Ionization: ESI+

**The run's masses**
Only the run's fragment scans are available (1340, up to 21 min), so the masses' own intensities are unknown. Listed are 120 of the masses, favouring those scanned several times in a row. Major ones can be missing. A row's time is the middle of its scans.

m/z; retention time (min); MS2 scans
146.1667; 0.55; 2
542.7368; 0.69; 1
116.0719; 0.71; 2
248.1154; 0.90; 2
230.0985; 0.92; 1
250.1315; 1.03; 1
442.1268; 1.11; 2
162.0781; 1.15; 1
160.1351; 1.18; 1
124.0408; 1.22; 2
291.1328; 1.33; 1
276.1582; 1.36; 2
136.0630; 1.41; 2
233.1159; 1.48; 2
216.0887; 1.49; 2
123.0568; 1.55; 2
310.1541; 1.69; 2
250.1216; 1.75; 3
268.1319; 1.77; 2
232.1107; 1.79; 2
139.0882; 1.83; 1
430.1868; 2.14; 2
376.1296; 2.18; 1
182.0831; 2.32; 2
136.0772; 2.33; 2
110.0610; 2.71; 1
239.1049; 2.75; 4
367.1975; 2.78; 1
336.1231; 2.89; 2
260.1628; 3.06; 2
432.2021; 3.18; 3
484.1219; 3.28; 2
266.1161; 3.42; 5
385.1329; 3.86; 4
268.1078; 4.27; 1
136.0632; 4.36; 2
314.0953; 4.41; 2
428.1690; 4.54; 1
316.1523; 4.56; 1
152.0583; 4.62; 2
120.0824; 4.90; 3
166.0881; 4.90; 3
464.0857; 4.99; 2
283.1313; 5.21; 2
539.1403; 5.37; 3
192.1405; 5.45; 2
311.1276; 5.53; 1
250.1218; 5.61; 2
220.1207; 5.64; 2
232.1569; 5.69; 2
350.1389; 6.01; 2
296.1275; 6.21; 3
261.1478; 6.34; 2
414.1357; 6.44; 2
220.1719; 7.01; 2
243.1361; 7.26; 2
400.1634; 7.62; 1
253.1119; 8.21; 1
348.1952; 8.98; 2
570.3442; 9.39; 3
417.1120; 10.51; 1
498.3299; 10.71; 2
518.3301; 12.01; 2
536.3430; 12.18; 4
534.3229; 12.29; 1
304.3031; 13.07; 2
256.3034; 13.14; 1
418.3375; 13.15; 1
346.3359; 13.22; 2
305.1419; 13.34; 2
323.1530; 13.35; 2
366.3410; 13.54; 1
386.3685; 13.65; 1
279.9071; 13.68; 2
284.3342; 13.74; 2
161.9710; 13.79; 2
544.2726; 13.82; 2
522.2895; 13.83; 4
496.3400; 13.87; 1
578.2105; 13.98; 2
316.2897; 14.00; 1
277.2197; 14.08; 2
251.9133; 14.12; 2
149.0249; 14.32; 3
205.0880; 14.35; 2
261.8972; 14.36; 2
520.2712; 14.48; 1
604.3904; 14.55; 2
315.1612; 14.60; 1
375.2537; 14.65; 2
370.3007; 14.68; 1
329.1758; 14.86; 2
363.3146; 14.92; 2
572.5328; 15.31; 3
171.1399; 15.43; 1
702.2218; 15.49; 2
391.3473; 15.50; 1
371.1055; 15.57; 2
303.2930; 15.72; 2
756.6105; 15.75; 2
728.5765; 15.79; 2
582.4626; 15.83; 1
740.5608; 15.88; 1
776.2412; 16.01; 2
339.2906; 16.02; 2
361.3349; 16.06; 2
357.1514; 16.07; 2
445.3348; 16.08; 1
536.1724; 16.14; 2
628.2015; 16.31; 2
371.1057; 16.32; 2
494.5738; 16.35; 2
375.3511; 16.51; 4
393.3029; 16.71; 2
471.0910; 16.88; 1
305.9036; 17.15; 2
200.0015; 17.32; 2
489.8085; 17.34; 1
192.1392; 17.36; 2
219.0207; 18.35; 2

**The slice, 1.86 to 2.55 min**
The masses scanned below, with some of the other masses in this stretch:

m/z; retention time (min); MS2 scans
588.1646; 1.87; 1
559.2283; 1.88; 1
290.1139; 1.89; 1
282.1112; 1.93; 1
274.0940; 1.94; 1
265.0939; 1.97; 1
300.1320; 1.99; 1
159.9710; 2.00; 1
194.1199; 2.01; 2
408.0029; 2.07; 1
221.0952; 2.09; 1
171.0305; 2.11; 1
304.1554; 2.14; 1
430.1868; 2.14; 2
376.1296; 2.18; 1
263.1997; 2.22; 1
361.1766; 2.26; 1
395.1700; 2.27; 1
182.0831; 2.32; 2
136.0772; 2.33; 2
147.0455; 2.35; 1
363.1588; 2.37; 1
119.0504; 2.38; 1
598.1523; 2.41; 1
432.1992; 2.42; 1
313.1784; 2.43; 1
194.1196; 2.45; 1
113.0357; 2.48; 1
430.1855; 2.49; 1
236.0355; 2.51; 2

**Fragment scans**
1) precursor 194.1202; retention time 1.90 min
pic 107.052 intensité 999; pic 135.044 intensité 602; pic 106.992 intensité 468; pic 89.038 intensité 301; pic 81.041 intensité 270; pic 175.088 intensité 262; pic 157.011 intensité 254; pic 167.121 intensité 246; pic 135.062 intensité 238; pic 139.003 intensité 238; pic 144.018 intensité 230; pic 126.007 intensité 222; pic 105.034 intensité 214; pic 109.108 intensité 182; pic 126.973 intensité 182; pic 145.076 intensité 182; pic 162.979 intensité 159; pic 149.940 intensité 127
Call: Tentative composition C11H16NO2+. This scan alone may not settle the call. Much of the strong signal is not assigned to this ion.

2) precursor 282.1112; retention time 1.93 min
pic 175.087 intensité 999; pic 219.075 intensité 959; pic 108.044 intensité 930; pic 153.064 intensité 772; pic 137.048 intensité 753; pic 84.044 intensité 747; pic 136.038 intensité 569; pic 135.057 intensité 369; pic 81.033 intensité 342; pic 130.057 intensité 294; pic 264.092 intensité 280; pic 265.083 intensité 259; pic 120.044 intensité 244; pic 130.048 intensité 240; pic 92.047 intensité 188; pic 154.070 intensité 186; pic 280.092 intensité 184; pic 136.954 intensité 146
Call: Tentative composition C12H16N3O5+. Confidence 0.64.
Fragment ions: 81.033 C5H5O+ | 84.044 C4H6NO+ | 108.044 C6H6NO+ | 120.044 C7H6NO+ | 130.048 C5H8NO3+ | 135.057 C7H7N2O+ | 136.038 C7H6NO2+ | 175.087 C10H11N2O+ | 219.075 C11H11N2O3+ (CH5NO2 lost) | 265.083 C12H13N2O5+ (NH3 lost)
Possible structures for C12H15N3O5 [M+H]+ (probability): 0.20 N2-gamma-Glutamyl-p-hydrazinobenzoic acid, NC(CCC(=O)NNc1ccc(C(=O)O)cc1)C(=O)O | 0.08 Anthglutin, NC(CCC(=O)NNc1ccccc1C(=O)O)C(=O)O | 0.72 not listed

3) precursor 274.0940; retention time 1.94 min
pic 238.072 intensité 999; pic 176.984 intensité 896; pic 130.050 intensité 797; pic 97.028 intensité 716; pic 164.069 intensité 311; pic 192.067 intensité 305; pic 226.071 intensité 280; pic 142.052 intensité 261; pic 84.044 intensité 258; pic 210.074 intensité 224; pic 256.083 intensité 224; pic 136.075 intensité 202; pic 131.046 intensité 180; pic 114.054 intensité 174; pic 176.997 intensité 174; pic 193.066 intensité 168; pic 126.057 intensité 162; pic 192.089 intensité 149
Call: Tentative composition C11H16NO7+. Confidence 0.61.
Fragment ions: 84.044 C4H6NO+ | 97.028 C5H5O2+ | 114.054 C5H8NO2+ | 126.057 C6H8NO2+ | 130.050 C5H8NO3+ | 136.075 C8H10NO+ | 192.067 C10H10NO3+ | 192.089 C7H14NO5+ (C4H2O2 lost) | 226.071 C10H12NO5+ (CH4O2 lost) | 238.072 C11H12NO5+ (2 H2O lost) | 256.083 C11H14NO6+ (H2O lost)

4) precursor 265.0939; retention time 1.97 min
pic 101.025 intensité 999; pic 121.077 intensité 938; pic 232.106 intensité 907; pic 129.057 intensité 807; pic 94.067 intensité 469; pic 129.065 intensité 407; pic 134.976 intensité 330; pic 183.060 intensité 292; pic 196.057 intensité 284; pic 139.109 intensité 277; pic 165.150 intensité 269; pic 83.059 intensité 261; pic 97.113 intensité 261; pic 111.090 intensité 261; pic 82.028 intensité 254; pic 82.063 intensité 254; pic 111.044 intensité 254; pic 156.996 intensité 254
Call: No confident formula. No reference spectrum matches.

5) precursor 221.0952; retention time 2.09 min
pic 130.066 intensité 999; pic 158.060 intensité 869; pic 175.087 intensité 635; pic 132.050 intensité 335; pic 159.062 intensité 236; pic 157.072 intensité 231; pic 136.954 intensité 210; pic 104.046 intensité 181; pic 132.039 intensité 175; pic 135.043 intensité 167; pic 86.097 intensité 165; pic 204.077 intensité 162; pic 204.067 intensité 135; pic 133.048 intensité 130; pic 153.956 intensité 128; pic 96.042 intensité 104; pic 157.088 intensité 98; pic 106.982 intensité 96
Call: Ion C11H13N2O3+, likely [M+H]+ of C11H12N2O3; structure open. Confidence 0.83.
Fragment ions: 130.066 C9H8N+ (C2H5NO3 lost) | 135.043 C8H7O2+ (C3H6N2O lost) | 158.060 C10H8NO+ (CH5NO2 lost) | 175.087 C10H11N2O+ (CH2O2 lost) | 204.067 C11H10NO3+ (NH3 lost)
Possible structures for C11H12N2O3 [M+H]+ (probability): 0.20 2-hydroxy-tryptophan, NC(Cc1c(O)[nH]c2ccccc12)C(=O)O | 0.09 Oxindolylalanine, NC(CC1C(=O)Nc2ccccc21)C(=O)O | 0.71 not listed

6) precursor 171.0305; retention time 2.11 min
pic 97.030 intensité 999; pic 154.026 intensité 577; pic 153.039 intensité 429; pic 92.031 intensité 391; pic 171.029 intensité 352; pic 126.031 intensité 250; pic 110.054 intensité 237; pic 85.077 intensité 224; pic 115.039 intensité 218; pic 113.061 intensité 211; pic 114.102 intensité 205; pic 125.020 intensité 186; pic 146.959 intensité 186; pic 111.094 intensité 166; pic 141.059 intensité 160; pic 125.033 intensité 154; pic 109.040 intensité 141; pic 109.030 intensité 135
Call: Ion C7H7O5+, likely [M+H]+ of C7H6O5; structure open.

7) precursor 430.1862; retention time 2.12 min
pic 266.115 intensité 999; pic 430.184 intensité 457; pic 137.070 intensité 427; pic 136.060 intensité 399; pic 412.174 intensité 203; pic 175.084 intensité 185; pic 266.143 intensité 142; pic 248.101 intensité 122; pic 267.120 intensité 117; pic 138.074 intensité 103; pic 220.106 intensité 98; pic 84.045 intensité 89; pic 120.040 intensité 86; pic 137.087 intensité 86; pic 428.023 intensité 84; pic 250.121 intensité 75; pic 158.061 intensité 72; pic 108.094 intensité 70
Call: Mass differences fit H2O to 412.174. By mass alone: 84.045 C4H6NO+. No confident formula. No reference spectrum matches.

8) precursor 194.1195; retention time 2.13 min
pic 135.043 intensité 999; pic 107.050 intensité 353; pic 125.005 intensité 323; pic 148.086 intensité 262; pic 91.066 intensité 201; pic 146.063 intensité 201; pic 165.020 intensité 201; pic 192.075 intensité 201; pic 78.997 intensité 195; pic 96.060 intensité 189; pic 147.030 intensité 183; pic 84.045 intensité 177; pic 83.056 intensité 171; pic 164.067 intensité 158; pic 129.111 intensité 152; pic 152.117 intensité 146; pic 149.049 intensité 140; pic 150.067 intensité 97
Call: Ion C11H16NO2+, likely [M+H]+ of C11H15NO2; structure open. Much of the strong signal is not assigned to this ion.

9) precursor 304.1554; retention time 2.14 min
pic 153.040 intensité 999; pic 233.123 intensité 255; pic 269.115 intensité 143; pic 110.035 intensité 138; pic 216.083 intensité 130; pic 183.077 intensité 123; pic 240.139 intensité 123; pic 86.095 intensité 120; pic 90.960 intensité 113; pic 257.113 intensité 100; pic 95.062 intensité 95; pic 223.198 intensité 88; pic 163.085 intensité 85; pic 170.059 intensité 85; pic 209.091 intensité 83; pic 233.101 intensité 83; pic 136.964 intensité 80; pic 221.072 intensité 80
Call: Mass differences fit H2O + NH3 to 269.115, CH2O2 + H2O to 240.139. By mass alone: 95.062 C5H7N2+, 86.095 C5H12N+. No confident formula. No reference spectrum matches.

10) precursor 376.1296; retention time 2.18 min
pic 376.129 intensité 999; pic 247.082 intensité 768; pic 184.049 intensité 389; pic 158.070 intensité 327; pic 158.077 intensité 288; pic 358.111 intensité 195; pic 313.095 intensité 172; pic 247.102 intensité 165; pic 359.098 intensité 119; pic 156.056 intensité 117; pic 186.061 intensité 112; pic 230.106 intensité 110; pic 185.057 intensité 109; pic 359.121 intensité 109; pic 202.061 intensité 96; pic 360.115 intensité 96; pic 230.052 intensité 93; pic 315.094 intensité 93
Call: Mass differences fit NH3 to 359.098, C5H7NO3 to 247.082. No confident formula. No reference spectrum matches.

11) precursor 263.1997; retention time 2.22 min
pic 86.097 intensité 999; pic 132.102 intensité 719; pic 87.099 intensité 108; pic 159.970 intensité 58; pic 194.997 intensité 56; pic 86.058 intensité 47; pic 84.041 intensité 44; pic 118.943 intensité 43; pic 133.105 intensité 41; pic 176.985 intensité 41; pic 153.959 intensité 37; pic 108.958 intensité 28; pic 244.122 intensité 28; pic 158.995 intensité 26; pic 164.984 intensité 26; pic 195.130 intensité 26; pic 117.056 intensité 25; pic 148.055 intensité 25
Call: Possibly a dimer of the ion at 132.102. By mass alone: 86.097 C5H12N+. Possible markers: 86.097 (leucine or isoleucine immonium). Tentative formulas, best first: C12H27N2O4+, score 0.09. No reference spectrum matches.

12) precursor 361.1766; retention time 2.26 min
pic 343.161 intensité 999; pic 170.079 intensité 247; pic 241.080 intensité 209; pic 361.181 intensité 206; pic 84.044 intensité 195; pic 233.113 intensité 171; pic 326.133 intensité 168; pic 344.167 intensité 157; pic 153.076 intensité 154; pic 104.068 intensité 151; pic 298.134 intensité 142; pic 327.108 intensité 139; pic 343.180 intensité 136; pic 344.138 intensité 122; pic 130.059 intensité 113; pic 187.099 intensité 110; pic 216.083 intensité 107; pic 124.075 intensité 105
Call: Mass differences fit H2O to 343.161. No confident formula. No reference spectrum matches.

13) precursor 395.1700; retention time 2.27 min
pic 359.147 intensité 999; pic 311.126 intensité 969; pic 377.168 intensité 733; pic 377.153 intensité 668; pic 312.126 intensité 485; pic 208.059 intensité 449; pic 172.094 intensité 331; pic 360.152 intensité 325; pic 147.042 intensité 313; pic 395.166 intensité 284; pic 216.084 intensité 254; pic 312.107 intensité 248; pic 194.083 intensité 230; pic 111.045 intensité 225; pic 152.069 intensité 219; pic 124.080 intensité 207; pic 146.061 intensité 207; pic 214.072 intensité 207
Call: Mass differences fit 2 H2O to 359.147. No confident formula. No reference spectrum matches.

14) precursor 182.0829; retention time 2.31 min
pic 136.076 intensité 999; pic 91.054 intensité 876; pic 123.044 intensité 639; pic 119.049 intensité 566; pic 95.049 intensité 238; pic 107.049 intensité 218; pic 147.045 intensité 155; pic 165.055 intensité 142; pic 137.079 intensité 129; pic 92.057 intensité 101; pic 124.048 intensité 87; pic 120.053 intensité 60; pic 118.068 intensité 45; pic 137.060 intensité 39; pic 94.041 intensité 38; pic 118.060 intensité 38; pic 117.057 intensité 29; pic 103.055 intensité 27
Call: Tyrosine, C9H11NO3, [M+H]+, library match (level 2). SMILES NC(Cc1ccc(O)cc1)C(=O)O. (Organic acids and derivatives / Carboxylic acids and derivatives).
Fragment ions: 91.054 C7H7+ benzyl/tropylium | 95.049 C6H7O+ (piece *c1ccc(O)cc1) | 103.055 C8H7+ (CH5NO3 lost) | 107.049 C7H7O+ hydroxybenzyl | 119.049 C8H7O+ (CH5NO2 lost) | 123.044 C7H7O2+ (C2H5NO lost) | 136.076 C8H10NO+ tyrosine immonium | 137.060 C8H9O2+ (CH3NO lost) | 147.045 C9H7O2+ (H2O + NH3 lost) | 165.055 C9H9O3+ (NH3 lost)

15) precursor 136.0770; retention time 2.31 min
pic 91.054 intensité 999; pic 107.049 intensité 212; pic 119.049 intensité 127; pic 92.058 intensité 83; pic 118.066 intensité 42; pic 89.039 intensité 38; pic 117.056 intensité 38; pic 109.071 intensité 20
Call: Composition C8H10NO+; not identified further. Possibly formed in the source. Confidence 1.00.
Fragment ions: 91.054 C7H7+ (CH3NO lost) | 107.049 C7H7O+ (CH3N lost) | 118.066 C8H8N+ (H2O lost) | 119.049 C8H7O+ (NH3 lost)

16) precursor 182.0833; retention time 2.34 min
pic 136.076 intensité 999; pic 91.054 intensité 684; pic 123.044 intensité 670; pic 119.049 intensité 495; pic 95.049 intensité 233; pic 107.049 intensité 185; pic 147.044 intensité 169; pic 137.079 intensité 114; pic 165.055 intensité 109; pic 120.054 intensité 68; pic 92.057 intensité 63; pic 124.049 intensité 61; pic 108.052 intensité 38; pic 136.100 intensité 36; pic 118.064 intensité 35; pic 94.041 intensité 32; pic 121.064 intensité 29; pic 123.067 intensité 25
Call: Composition C9H12NO3+; not identified further. Confidence 1.00. Class: Carboxylic acids and derivatives.
Fragment ions: 91.054 C7H7+ (C2H5NO3 lost) | 95.049 C6H7O+ (C3H5NO2 lost) | 107.049 C7H7O+ (C2H5NO2 lost) | 119.049 C8H7O+ (CH5NO2 lost) | 123.044 C7H7O2+ (C2H5NO lost) | 136.076 C8H10NO+ (CH2O2 lost) | 147.044 C9H7O2+ (H2O + NH3 lost) | 165.055 C9H9O3+ (NH3 lost)

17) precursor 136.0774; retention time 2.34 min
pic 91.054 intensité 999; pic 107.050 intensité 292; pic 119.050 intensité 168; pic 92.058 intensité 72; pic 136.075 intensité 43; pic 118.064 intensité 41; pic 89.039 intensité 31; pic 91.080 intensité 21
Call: Composition C8H10NO+; not identified further. Possibly formed in the source. Confidence 1.00.
Fragment ions: 91.054 C7H7+ (CH3NO lost) | 107.050 C7H7O+ (CH3N lost) | 118.064 C8H8N+ (H2O lost) | 119.050 C8H7O+ (NH3 lost) | 136.075 C8H10NO+ (precursor)

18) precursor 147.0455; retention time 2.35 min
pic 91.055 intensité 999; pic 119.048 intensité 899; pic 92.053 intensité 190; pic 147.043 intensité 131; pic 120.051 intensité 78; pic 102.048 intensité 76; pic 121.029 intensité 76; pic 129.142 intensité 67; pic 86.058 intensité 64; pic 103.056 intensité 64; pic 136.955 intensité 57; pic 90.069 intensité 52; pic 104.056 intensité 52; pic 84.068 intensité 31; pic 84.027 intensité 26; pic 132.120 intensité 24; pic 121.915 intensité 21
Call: Composition C9H7O2+; not identified further. Possibly formed in the source. Confidence 1.00.
Fragment ions: 91.055 C7H7+ (C2O2 lost) | 103.056 C8H7+ (CO2 lost) | 119.048 C8H7O+ (CO lost) | 121.029 C7H5O2+ (C2H2 lost) | 147.043 C9H7O2+ (precursor)

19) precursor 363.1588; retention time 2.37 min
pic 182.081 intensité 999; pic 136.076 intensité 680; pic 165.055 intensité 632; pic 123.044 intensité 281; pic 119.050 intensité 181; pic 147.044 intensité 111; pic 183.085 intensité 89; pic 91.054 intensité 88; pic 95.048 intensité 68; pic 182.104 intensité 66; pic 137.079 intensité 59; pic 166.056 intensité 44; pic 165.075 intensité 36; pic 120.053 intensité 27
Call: Appears at about the same time as scan 14, and the two masses fit one molecule, C9H11NO3, as [M+H]+ there and [2M+H]+ here. The ion is then C18H23N2O6+.
Fragment ions: 91.054 C7H7+ | 95.048 C6H7O+ | 119.050 C8H7O+ | 123.044 C7H7O2+ | 136.076 C8H10NO+ | 147.044 C9H7O2+ | 165.055 C9H9O3+ | 182.081 C9H12NO3+ | 182.104 C6H16NO5+

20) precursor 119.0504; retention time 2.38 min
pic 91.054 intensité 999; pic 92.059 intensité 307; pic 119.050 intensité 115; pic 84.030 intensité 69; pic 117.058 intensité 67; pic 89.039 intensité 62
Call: Ion C8H7O+, likely [M+H]+ of C8H6O; structure open. Confidence 0.86.
Fragment ions: 89.039 C7H5+ (CH2O lost) | 91.054 C7H7+ (CO lost) | 119.050 C8H7O+ (precursor)
Possible structures for C8H6O [M+H]+ (probability): 0.16 Benzofuran, c1ccc2occc2c1 | 0.84 not listed

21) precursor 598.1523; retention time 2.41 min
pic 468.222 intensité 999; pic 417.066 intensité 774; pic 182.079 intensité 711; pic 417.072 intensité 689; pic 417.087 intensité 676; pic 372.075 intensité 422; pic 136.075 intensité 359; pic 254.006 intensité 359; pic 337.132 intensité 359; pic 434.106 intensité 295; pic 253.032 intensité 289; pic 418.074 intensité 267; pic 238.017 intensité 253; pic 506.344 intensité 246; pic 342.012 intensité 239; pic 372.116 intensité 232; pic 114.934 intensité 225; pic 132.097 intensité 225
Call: No confident formula. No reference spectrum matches.

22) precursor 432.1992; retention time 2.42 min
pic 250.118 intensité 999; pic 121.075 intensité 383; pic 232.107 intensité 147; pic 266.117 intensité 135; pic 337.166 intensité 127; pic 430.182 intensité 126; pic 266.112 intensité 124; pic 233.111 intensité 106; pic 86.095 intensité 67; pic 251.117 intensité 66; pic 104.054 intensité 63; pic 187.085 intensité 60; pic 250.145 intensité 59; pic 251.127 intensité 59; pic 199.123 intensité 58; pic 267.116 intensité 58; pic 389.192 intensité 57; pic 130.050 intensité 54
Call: By mass alone: 86.095 C5H12N+. Tentative formulas, best first: C22H30N3O4S+, score 0.20. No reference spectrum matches.

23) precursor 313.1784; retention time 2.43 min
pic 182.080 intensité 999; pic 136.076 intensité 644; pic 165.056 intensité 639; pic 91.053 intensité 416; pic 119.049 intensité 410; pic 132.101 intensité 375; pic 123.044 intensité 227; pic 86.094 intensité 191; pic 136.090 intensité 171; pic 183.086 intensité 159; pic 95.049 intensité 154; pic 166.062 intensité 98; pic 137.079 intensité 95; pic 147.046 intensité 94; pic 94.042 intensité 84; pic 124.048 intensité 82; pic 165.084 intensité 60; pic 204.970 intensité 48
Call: Tentative formulas, best first: C15H25N2O5+, score 0.22. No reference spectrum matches.

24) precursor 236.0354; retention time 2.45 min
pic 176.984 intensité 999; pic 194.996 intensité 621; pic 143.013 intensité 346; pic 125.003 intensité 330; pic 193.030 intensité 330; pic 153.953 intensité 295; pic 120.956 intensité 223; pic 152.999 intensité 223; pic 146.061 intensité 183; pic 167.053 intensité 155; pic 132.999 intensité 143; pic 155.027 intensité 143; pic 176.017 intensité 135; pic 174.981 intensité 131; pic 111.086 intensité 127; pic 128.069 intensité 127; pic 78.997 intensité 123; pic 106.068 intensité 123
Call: Tentative formulas, best first: C6H10N3O5S+, score 0.18. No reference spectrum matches.

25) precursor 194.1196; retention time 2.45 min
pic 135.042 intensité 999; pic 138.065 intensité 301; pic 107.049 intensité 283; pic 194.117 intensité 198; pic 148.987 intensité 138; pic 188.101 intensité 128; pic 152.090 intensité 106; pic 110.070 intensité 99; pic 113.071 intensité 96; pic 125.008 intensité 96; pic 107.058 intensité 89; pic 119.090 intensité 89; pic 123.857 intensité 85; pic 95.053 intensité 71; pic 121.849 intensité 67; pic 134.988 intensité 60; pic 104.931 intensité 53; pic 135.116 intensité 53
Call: Composition C11H16NO2+; not identified further. Confidence 0.96.
Fragment ions: 107.049 C7H7O+ (C4H9NO lost) | 135.042 C8H7O2+ (C3H9N lost) | 135.116 C10H15+ (CHNO2 lost) | 194.117 C11H16NO2+ (precursor)

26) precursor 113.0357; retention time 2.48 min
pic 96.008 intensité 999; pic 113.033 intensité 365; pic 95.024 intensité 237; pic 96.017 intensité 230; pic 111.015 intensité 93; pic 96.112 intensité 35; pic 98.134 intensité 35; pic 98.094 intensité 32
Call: [M+H]+ of C4H4N2O2; best candidate, uncertain: Uracil, O=c1cc[nH]c(=O)[nH]1. Confidence 0.61.
Fragment ions: 95.024 C4H3N2O+ (H2O lost) | 96.008 C4H2NO2+ (NH3 lost) | 113.033 C4H5N2O2+ (precursor)
Possible structures for C4H4N2O2 [M+H]+ (probability): 0.61 Uracil, O=c1cc[nH]c(=O)[nH]1 | 0.39 not listed

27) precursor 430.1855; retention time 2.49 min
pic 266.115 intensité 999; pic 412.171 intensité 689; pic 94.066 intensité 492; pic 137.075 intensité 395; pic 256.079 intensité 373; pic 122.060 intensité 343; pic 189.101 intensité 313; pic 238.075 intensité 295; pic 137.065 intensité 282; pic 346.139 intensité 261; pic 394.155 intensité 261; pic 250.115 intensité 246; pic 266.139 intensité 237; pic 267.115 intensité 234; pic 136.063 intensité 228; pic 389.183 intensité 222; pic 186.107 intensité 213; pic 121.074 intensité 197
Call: Mass differences fit H2O to 412.171. By mass alone: 94.066 C6H8N+. No confident formula. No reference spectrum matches.

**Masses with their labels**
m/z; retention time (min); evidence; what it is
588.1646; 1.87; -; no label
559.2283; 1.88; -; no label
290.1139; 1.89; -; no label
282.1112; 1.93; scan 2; tentatively C12H16N3O5+
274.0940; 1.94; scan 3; tentatively C11H16NO7+
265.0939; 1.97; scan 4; no label
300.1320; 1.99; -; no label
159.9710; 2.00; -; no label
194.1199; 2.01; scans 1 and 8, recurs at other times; probably C11H15NO2 [M+H]+ (the spectrum may be mixed) (perhaps background, or a peak's tail)
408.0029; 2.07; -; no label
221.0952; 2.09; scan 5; probably C11H12N2O3 [M+H]+
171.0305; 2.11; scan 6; probably C7H6O5 [M+H]+
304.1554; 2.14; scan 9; no label
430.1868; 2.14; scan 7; no label
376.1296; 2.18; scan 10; no label
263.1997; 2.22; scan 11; no label
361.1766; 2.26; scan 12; no label
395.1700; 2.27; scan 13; no label
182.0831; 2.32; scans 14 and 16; putatively Tyrosine, C9H11NO3 [M+H]+
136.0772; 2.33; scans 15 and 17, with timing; probably [M+NH4]+ of the molecule that gives 119.0504 (C8H6O)
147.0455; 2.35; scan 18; C9H7O2+
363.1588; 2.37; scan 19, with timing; probably [2M+H]+ of the molecule that gives 182.0831 (putatively Tyrosine)
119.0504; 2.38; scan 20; probably C8H6O [M+H]+
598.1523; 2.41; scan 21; no label
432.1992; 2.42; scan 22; no label
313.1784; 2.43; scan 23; no label
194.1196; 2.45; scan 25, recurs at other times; C11H16NO2+ (perhaps background, or a peak's tail)
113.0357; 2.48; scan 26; tentatively Uracil, C4H4N2O2 [M+H]+
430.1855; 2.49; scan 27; no label
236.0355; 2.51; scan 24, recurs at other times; no label (perhaps background, or a peak's tail)

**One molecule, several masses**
- At 2.32 min, 2 masses probably come from one molecule, putatively Tyrosine (C9H11NO3): 182.0831 [M+H]+ and 363.1588 [2M+H]+.
- At 2.38 min, 2 masses probably come from one molecule, C8H6O: 119.0504 [M+H]+ and 136.0772 [M+NH4]+.